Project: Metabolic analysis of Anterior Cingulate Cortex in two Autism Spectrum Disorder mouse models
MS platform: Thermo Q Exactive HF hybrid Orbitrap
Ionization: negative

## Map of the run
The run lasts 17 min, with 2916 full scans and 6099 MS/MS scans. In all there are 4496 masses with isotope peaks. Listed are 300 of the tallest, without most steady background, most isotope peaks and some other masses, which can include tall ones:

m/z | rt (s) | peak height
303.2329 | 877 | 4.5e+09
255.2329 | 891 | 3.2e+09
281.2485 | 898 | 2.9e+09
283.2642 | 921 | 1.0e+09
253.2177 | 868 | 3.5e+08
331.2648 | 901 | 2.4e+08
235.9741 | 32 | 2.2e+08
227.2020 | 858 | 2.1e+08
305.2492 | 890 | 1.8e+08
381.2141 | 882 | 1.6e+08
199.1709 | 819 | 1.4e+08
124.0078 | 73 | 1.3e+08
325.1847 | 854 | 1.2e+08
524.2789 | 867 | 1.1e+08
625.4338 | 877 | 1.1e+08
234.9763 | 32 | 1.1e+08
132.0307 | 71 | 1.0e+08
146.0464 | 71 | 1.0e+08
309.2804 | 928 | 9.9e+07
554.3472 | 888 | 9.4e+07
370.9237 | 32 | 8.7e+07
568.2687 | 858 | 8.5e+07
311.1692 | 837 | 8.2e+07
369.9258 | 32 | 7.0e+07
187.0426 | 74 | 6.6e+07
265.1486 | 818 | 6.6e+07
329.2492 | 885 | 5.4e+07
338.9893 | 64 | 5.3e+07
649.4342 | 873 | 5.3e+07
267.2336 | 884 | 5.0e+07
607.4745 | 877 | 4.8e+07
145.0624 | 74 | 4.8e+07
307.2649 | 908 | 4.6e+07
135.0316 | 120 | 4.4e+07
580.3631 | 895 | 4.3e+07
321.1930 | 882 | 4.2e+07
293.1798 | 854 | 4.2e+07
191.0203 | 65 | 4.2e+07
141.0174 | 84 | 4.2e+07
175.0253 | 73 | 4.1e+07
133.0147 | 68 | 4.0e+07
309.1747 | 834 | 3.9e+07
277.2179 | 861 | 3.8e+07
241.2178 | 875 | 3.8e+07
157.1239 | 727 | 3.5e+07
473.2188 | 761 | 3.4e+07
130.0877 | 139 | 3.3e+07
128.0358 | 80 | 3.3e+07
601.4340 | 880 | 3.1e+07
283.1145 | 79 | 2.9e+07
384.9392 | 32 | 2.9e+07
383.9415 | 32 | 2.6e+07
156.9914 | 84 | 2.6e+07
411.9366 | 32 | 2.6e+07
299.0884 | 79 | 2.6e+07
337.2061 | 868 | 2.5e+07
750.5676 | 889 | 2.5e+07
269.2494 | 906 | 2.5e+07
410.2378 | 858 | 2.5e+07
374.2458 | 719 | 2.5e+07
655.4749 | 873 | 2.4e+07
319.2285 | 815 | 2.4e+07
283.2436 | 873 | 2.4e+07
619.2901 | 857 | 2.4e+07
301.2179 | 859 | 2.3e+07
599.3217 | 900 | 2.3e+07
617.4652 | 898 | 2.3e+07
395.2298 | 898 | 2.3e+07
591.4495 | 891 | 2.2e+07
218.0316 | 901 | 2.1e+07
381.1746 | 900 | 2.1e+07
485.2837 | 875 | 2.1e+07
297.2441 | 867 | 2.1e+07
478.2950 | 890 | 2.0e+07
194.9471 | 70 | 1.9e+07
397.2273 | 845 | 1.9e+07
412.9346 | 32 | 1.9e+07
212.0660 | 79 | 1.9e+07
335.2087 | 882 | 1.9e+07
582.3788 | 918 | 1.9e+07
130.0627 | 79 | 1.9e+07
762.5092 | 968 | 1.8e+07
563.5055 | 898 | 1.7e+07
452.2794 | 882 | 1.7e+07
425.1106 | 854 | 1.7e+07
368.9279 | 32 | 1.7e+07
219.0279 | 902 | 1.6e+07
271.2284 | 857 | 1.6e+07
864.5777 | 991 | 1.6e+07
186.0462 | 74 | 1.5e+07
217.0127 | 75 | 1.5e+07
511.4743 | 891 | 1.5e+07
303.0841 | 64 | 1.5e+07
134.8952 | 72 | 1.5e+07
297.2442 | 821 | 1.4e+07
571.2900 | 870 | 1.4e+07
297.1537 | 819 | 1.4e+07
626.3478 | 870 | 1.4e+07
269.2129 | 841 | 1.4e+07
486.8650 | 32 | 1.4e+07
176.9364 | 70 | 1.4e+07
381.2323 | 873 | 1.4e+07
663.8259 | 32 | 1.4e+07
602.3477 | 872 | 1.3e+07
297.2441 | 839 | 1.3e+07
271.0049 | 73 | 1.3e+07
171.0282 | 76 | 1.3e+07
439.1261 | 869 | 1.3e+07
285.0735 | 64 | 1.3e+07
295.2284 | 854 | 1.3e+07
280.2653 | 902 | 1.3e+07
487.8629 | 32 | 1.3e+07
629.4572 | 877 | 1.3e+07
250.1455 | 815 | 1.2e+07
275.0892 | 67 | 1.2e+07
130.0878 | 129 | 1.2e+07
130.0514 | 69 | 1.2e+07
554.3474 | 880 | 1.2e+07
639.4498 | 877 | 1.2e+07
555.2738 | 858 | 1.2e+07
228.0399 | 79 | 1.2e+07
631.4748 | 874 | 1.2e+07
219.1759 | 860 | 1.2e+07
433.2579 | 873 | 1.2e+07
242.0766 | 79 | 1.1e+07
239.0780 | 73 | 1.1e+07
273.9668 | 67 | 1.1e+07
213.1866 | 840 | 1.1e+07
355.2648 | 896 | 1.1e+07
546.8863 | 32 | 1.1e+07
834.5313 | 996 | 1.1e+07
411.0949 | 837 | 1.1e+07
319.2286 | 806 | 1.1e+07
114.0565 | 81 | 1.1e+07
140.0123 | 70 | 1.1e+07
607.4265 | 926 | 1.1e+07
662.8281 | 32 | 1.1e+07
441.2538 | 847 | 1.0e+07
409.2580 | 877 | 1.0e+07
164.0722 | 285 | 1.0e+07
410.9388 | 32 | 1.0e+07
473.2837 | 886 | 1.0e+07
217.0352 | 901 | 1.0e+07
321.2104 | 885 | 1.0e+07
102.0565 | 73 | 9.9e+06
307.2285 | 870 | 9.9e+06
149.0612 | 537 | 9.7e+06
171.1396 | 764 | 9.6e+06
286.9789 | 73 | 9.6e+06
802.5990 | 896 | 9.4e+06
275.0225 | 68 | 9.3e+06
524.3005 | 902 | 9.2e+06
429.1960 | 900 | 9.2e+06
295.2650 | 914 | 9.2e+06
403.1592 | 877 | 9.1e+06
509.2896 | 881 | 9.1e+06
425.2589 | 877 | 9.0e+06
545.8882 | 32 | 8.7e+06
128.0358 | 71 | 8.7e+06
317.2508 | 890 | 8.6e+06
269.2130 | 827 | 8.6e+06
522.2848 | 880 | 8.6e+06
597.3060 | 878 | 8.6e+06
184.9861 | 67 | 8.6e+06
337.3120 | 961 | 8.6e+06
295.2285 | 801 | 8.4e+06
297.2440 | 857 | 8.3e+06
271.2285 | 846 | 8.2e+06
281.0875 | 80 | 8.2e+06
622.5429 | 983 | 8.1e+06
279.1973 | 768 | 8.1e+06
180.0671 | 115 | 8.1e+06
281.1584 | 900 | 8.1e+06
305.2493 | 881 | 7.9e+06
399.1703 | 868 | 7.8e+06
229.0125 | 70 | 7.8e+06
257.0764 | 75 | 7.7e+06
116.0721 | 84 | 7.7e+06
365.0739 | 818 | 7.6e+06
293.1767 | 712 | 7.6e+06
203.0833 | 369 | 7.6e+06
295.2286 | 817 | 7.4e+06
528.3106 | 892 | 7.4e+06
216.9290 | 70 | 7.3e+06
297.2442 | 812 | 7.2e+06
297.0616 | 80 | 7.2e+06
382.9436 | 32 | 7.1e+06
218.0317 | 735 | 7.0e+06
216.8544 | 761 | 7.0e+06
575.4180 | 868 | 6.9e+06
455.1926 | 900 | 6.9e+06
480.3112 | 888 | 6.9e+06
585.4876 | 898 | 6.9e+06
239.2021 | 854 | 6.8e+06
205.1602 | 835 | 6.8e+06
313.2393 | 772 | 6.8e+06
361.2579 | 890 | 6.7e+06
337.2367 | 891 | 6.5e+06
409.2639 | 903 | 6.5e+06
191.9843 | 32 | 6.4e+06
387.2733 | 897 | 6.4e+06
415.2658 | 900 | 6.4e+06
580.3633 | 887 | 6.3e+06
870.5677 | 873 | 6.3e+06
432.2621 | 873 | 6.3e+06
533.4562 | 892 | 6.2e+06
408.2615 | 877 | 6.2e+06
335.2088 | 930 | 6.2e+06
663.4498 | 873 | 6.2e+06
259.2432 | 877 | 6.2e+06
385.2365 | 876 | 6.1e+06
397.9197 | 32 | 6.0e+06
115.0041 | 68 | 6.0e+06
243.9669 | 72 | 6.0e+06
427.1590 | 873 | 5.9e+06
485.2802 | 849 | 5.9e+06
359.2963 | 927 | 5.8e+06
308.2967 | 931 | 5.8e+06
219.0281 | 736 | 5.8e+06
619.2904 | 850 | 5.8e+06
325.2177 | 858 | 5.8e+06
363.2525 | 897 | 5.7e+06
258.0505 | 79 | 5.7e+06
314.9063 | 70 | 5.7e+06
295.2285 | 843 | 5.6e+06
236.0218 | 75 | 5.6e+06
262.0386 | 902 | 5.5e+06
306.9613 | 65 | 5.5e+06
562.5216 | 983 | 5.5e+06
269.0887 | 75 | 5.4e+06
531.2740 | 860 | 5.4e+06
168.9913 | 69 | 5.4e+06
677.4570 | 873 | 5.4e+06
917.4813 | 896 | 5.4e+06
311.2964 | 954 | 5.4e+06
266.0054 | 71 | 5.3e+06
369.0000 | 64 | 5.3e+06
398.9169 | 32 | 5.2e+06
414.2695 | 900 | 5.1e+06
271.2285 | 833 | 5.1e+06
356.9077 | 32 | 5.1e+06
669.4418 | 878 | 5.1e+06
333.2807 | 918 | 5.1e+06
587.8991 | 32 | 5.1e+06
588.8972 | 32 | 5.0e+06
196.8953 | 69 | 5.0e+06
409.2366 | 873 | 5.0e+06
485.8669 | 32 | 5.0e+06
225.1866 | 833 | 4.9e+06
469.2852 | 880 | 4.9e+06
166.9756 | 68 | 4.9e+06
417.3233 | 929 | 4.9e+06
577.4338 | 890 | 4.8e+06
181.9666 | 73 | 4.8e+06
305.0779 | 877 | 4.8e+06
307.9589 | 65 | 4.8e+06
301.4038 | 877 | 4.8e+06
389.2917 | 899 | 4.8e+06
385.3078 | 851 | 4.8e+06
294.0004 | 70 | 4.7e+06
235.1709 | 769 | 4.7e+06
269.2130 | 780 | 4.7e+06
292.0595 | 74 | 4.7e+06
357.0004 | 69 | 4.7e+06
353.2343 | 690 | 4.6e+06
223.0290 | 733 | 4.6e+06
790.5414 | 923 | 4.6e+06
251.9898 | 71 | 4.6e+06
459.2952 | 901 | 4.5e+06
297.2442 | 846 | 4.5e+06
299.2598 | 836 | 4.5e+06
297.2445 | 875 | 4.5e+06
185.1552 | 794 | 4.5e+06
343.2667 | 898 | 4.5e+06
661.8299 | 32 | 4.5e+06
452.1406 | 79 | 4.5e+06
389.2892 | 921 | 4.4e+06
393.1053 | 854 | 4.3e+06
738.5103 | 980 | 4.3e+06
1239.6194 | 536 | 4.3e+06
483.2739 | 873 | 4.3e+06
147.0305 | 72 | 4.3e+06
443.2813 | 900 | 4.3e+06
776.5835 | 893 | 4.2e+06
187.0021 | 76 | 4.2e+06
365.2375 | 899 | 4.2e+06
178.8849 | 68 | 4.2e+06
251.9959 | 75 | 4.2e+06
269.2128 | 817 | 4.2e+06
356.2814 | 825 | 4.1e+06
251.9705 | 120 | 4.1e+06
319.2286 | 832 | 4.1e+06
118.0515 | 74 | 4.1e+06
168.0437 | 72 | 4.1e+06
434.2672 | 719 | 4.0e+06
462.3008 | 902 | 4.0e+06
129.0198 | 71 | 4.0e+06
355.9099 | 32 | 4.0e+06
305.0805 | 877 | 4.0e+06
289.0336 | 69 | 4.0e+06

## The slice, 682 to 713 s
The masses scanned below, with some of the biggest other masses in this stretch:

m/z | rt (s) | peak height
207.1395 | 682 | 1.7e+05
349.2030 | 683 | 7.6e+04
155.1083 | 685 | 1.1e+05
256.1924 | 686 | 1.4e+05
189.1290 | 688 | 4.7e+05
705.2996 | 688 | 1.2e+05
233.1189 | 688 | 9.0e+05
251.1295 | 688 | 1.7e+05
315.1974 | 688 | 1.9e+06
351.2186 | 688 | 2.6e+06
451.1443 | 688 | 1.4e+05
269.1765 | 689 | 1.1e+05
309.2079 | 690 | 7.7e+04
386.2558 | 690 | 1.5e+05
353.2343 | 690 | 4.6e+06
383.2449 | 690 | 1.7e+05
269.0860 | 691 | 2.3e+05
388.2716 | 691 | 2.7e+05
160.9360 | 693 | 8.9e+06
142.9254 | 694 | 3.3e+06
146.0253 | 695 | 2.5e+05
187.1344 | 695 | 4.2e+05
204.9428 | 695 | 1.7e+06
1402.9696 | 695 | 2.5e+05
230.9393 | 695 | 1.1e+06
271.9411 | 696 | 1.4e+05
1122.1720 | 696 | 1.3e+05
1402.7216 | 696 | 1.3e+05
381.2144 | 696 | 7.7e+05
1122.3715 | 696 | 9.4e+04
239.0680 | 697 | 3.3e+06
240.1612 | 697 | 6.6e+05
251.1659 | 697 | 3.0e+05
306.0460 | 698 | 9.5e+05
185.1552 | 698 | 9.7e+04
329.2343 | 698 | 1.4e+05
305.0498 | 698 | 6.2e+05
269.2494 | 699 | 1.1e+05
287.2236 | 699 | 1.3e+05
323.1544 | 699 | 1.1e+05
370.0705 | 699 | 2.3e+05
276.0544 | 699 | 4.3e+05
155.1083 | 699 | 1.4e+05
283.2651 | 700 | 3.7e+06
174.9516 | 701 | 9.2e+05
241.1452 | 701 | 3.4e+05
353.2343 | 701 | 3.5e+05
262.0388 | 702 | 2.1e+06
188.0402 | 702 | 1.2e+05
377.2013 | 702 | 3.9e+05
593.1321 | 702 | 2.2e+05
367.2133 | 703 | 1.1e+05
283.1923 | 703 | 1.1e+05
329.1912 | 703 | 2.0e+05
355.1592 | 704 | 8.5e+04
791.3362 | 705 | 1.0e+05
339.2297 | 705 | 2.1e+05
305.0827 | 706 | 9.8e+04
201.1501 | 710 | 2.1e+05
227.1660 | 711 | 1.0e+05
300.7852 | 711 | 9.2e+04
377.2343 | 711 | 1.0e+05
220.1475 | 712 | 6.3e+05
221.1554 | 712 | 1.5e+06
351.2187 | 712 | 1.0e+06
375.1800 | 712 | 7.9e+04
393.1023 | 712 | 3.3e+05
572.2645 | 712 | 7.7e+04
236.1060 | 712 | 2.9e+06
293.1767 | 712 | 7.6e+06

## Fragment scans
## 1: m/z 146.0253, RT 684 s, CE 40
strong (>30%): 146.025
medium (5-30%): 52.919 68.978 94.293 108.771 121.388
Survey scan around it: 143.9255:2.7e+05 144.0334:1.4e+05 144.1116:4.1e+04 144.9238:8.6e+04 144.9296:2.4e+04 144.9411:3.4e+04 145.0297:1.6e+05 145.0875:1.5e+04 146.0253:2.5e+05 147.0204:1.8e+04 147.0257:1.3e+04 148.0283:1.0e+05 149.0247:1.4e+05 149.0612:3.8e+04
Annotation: Ion formula probably C8H4NO2-. This scan alone may not settle the call.

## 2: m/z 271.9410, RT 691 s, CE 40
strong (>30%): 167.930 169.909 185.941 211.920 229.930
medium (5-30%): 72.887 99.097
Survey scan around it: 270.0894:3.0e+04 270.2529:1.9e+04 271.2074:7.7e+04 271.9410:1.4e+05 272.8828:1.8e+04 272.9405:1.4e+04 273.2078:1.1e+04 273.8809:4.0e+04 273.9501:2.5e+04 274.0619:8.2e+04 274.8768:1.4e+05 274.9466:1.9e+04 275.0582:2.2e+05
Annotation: Likely inorganic or metal-containing ion.

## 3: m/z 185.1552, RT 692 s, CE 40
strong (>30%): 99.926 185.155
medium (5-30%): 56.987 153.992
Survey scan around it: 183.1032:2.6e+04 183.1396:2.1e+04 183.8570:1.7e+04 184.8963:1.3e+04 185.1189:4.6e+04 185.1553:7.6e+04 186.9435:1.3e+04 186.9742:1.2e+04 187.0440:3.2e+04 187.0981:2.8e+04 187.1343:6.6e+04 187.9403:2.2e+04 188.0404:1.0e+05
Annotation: Ion formula C11H21O2-; adduct and structure open.

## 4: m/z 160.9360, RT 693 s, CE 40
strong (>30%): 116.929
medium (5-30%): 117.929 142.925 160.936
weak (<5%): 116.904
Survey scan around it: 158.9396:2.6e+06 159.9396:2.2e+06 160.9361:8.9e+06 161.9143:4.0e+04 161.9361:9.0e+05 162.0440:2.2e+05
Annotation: Likely inorganic or metal-containing ion.

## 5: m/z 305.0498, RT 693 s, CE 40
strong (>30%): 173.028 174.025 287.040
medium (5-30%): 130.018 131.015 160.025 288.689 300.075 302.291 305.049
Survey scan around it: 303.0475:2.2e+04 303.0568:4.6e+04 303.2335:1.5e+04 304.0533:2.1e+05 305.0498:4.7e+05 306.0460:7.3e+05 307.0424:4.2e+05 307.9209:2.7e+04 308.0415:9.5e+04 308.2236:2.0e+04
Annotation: Losses from the precursor: H2O to 287.040. Candidate ion formulas, none certain: C14H11FN2O3P- 0.37; C15H11ClFN2O2- 0.09. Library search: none.

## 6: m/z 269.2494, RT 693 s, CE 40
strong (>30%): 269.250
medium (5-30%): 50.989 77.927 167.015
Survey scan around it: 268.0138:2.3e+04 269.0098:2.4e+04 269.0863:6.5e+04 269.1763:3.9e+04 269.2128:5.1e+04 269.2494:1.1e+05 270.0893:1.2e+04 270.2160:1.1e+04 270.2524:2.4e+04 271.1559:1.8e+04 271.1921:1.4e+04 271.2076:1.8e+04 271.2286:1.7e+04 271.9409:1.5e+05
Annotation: Ion formula C17H33O2-; adduct and structure open. The spectrum may be mixed.

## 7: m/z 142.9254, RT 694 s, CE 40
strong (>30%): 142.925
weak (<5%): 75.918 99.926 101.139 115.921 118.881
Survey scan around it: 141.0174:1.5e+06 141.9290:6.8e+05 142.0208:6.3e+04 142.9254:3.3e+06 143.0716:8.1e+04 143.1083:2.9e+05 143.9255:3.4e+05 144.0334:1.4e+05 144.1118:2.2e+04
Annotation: Ion formula probably C3BrN2-. This scan alone may not settle the call.

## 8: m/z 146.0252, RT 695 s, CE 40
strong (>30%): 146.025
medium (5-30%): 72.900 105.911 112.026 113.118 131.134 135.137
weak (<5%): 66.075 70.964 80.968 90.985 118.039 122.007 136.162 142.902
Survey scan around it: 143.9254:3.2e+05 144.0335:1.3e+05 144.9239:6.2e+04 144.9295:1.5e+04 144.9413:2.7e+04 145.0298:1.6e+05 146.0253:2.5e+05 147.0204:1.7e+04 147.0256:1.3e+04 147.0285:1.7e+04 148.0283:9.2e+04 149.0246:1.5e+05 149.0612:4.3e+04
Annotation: Ion formula probably C8H4NO2-.

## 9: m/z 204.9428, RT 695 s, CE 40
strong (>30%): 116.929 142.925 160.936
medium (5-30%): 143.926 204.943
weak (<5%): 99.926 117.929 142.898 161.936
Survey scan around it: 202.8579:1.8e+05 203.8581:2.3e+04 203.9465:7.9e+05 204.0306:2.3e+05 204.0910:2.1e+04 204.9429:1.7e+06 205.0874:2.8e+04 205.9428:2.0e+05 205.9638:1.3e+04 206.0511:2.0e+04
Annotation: Likely inorganic or metal-containing ion.

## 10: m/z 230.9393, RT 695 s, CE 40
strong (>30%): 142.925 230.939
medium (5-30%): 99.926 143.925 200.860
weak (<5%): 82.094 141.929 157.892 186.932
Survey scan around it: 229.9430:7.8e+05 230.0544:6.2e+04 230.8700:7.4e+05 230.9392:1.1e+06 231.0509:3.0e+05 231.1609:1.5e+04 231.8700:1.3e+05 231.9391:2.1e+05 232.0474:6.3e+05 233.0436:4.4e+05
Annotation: Likely inorganic or metal-containing ion.

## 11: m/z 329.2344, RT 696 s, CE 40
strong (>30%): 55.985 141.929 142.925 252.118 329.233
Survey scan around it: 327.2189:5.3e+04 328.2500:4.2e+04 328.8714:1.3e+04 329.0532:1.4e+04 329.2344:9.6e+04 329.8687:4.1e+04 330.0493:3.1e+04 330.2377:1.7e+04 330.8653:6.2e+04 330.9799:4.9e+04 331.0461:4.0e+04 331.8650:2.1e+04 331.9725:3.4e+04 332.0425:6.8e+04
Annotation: Ion formula probably C18H33O5-. Some main peaks are unassigned, so the spectrum may be mixed.

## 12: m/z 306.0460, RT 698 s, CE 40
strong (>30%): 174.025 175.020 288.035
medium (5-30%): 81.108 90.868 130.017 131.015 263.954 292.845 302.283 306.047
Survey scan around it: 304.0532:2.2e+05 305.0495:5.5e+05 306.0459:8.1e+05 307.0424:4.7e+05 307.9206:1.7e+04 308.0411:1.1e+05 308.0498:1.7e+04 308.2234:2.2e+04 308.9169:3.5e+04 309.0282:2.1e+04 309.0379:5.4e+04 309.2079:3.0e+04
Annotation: Losses from the precursor: H2O to 288.035. Candidate ion formulas, none certain: C16H14Cl2NO- 0.29. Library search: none.

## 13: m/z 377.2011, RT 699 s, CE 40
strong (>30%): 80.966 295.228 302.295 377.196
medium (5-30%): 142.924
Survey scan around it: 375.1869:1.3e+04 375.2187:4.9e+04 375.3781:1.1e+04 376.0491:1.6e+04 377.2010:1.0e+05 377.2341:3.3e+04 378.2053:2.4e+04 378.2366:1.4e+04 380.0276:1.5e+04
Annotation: Ion formula probably C18H33O6S-.
Peak assignments:
- 295.228 = C18H31O3- loss of H2O3S
- 80.966 = HO3S-

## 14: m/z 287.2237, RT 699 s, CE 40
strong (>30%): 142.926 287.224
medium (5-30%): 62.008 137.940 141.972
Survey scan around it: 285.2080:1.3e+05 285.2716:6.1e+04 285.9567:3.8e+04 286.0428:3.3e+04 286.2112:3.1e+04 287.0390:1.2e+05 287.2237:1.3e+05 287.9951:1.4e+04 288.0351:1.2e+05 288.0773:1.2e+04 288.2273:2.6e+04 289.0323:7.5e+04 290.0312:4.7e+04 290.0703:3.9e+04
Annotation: Ion formula probably C16H31O4-.

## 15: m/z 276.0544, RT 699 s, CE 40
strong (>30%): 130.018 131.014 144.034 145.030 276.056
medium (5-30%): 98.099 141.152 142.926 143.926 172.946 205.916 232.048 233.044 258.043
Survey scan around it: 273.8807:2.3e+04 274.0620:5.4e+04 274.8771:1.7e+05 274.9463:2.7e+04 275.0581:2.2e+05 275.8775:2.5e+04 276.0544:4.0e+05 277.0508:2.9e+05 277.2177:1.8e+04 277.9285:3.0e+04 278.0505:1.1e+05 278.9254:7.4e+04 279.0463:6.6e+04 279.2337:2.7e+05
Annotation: Losses from the precursor: H2O to 258.043. Candidate ion formulas, none certain: C13H11ClN3O2- 0.10. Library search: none.

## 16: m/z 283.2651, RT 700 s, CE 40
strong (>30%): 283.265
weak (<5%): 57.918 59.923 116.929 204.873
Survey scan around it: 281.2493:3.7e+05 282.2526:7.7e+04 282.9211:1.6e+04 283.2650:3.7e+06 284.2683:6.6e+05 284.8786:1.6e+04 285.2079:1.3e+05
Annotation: Ion formula C18H35O2-; adduct and structure open.

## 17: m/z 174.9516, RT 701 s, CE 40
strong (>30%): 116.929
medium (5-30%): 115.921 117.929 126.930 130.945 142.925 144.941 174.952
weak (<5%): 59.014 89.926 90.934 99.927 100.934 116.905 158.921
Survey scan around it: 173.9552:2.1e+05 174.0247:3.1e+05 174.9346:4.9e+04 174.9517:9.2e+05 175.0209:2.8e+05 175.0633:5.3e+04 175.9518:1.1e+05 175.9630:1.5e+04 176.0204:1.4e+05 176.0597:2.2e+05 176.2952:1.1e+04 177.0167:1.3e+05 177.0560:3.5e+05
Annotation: Likely inorganic or metal-containing ion.

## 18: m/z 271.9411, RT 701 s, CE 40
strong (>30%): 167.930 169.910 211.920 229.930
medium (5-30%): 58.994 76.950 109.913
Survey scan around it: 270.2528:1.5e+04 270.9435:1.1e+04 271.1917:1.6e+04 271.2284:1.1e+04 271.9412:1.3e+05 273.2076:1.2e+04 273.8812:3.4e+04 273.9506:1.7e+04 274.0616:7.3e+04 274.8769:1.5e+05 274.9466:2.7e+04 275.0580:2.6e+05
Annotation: Likely inorganic or metal-containing ion.

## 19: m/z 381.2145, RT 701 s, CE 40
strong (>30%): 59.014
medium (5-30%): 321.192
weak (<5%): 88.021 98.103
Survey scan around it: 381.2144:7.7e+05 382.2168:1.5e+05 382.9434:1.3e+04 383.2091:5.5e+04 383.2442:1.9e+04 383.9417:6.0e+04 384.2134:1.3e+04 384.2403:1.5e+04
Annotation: Ion formula probably C17H33O9-. This scan alone may not settle the call.
Peak assignments:
- 321.192 = C15H29O7- loss of C2H4O2
- 59.014 = C2H3O2-

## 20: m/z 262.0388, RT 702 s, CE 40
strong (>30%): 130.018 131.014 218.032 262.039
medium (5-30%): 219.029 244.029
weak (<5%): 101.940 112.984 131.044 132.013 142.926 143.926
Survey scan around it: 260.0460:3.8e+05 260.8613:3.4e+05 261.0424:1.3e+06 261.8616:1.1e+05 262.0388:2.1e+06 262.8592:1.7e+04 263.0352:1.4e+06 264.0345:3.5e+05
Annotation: Likely metal adduct ion.

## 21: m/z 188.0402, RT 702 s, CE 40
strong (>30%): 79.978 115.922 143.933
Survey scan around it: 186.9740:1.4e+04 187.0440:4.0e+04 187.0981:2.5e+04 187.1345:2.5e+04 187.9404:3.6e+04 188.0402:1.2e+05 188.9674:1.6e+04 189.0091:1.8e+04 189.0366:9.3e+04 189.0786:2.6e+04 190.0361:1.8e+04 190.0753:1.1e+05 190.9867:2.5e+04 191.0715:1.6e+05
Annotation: Likely inorganic or metal-containing ion. This scan alone may not settle the call.

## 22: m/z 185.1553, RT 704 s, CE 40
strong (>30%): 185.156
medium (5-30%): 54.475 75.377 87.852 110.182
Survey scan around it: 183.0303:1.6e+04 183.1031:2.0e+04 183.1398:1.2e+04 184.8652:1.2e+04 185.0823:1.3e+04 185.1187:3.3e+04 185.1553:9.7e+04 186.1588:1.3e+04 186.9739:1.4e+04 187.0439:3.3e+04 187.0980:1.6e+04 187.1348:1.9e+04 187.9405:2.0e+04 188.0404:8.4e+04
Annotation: Ion formula probably C11H21O2-. This scan alone may not settle the call.

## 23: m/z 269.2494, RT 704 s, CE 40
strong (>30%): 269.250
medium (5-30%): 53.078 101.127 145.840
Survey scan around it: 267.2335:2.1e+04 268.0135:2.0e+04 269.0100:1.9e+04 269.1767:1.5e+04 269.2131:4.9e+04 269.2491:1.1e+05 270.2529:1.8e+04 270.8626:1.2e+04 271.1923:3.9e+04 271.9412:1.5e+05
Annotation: Ion formula C17H33O2-; adduct and structure open.

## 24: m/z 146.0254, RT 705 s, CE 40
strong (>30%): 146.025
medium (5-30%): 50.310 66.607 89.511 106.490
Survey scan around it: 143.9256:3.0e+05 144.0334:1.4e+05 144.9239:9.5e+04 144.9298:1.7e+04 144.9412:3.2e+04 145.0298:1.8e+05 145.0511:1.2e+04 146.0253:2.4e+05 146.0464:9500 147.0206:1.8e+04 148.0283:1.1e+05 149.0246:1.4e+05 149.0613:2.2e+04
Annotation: Ion formula probably C8H4NO2-. This scan alone may not settle the call.

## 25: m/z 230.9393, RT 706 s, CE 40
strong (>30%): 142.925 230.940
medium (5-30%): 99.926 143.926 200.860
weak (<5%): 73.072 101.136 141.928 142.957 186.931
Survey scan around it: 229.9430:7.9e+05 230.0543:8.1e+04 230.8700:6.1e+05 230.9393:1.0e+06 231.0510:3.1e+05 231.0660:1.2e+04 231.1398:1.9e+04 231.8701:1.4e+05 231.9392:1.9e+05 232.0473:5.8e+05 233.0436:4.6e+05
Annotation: Likely inorganic or metal-containing ion.

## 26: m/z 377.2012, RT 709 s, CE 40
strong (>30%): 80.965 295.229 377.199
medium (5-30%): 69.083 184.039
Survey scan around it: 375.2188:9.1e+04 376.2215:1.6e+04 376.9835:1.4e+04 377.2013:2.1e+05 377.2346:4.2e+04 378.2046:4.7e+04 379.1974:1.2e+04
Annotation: Ion formula probably C18H33O6S-.
Peak assignments:
- 377.199 = C18H33O6S- (precursor)
- 295.229 = C18H31O3- loss of H2O3S
- 184.039 = C8H8O5-•
- 80.965 = HO3S-

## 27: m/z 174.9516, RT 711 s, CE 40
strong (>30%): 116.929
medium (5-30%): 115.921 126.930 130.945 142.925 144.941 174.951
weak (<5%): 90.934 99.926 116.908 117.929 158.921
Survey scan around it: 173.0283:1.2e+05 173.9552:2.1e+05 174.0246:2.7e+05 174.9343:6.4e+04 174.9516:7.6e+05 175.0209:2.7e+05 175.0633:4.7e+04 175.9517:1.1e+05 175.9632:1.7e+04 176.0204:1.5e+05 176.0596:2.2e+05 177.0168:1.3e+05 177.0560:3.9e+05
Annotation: Likely inorganic or metal-containing ion.

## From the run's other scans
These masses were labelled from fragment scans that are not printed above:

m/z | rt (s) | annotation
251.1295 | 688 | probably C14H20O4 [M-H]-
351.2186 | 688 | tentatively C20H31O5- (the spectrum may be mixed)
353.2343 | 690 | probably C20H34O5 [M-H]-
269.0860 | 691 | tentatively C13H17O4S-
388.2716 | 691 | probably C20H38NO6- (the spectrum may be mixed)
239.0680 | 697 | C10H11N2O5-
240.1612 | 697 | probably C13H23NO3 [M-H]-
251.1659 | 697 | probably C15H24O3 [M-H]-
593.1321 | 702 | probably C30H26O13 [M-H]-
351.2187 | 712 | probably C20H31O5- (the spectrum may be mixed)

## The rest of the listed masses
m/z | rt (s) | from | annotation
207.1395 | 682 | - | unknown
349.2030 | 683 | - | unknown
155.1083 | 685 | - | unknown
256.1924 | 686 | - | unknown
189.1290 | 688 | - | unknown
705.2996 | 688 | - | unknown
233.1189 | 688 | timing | probably [M-H-H2O]- of the molecule that gives 251.1295 (C14H20O4)
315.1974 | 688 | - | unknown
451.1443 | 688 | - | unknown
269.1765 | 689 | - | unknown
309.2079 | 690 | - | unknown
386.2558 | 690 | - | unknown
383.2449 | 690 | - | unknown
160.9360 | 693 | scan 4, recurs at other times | probably an inorganic or metal-containing ion (perhaps background, or a peak's tail)
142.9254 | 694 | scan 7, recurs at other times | tentatively C3BrN2- (perhaps background, or a peak's tail)
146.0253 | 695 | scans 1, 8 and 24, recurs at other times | tentatively C8H4NO2- (perhaps background, or a peak's tail)
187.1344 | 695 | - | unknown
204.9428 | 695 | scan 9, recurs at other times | probably an inorganic or metal-containing ion (perhaps background, or a peak's tail)
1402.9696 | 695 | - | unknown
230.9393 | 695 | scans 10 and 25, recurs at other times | probably an inorganic or metal-containing ion (perhaps background, or a peak's tail)
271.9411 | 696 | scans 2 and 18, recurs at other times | probably an inorganic or metal-containing ion (perhaps background, or a peak's tail)
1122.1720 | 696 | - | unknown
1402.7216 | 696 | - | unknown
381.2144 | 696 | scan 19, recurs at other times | tentatively C17H33O9- (perhaps background, or a peak's tail)
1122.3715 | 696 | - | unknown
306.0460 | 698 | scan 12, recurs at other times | unknown (perhaps background, or a peak's tail)
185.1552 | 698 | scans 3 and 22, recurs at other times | probably C11H21O2- (perhaps background, or a peak's tail)
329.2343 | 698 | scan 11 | tentatively C18H33O5- (the spectrum may be mixed)
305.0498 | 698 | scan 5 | unknown
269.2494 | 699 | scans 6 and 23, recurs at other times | probably C17H33O2- (the spectrum may be mixed) (perhaps background, or a peak's tail)
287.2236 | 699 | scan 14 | tentatively C16H31O4-
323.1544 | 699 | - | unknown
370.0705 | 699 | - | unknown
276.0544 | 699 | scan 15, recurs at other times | unknown (perhaps background, or a peak's tail)
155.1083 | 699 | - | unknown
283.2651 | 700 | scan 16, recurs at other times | probably C18H35O2- (perhaps background, or a peak's tail)
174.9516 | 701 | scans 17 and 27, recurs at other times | probably an inorganic or metal-containing ion (perhaps background, or a peak's tail)
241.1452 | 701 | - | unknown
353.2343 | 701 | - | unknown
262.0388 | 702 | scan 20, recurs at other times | probably a metal adduct ion (perhaps background, or a peak's tail)
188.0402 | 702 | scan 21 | probably an inorganic or metal-containing ion
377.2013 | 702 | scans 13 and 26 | tentatively C18H33O6S-
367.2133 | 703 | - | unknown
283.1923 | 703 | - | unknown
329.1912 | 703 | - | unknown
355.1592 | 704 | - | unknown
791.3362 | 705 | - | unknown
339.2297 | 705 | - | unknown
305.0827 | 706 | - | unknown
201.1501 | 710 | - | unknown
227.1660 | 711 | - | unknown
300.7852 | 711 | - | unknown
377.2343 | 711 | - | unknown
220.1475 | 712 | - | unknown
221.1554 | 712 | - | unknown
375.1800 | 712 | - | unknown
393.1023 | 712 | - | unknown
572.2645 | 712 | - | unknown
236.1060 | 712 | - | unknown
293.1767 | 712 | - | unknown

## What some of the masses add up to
- At 688 s, 2 masses probably come from one molecule, C14H20O4: 251.1295 [M-H]- and 233.1189 [M-H-H2O]-.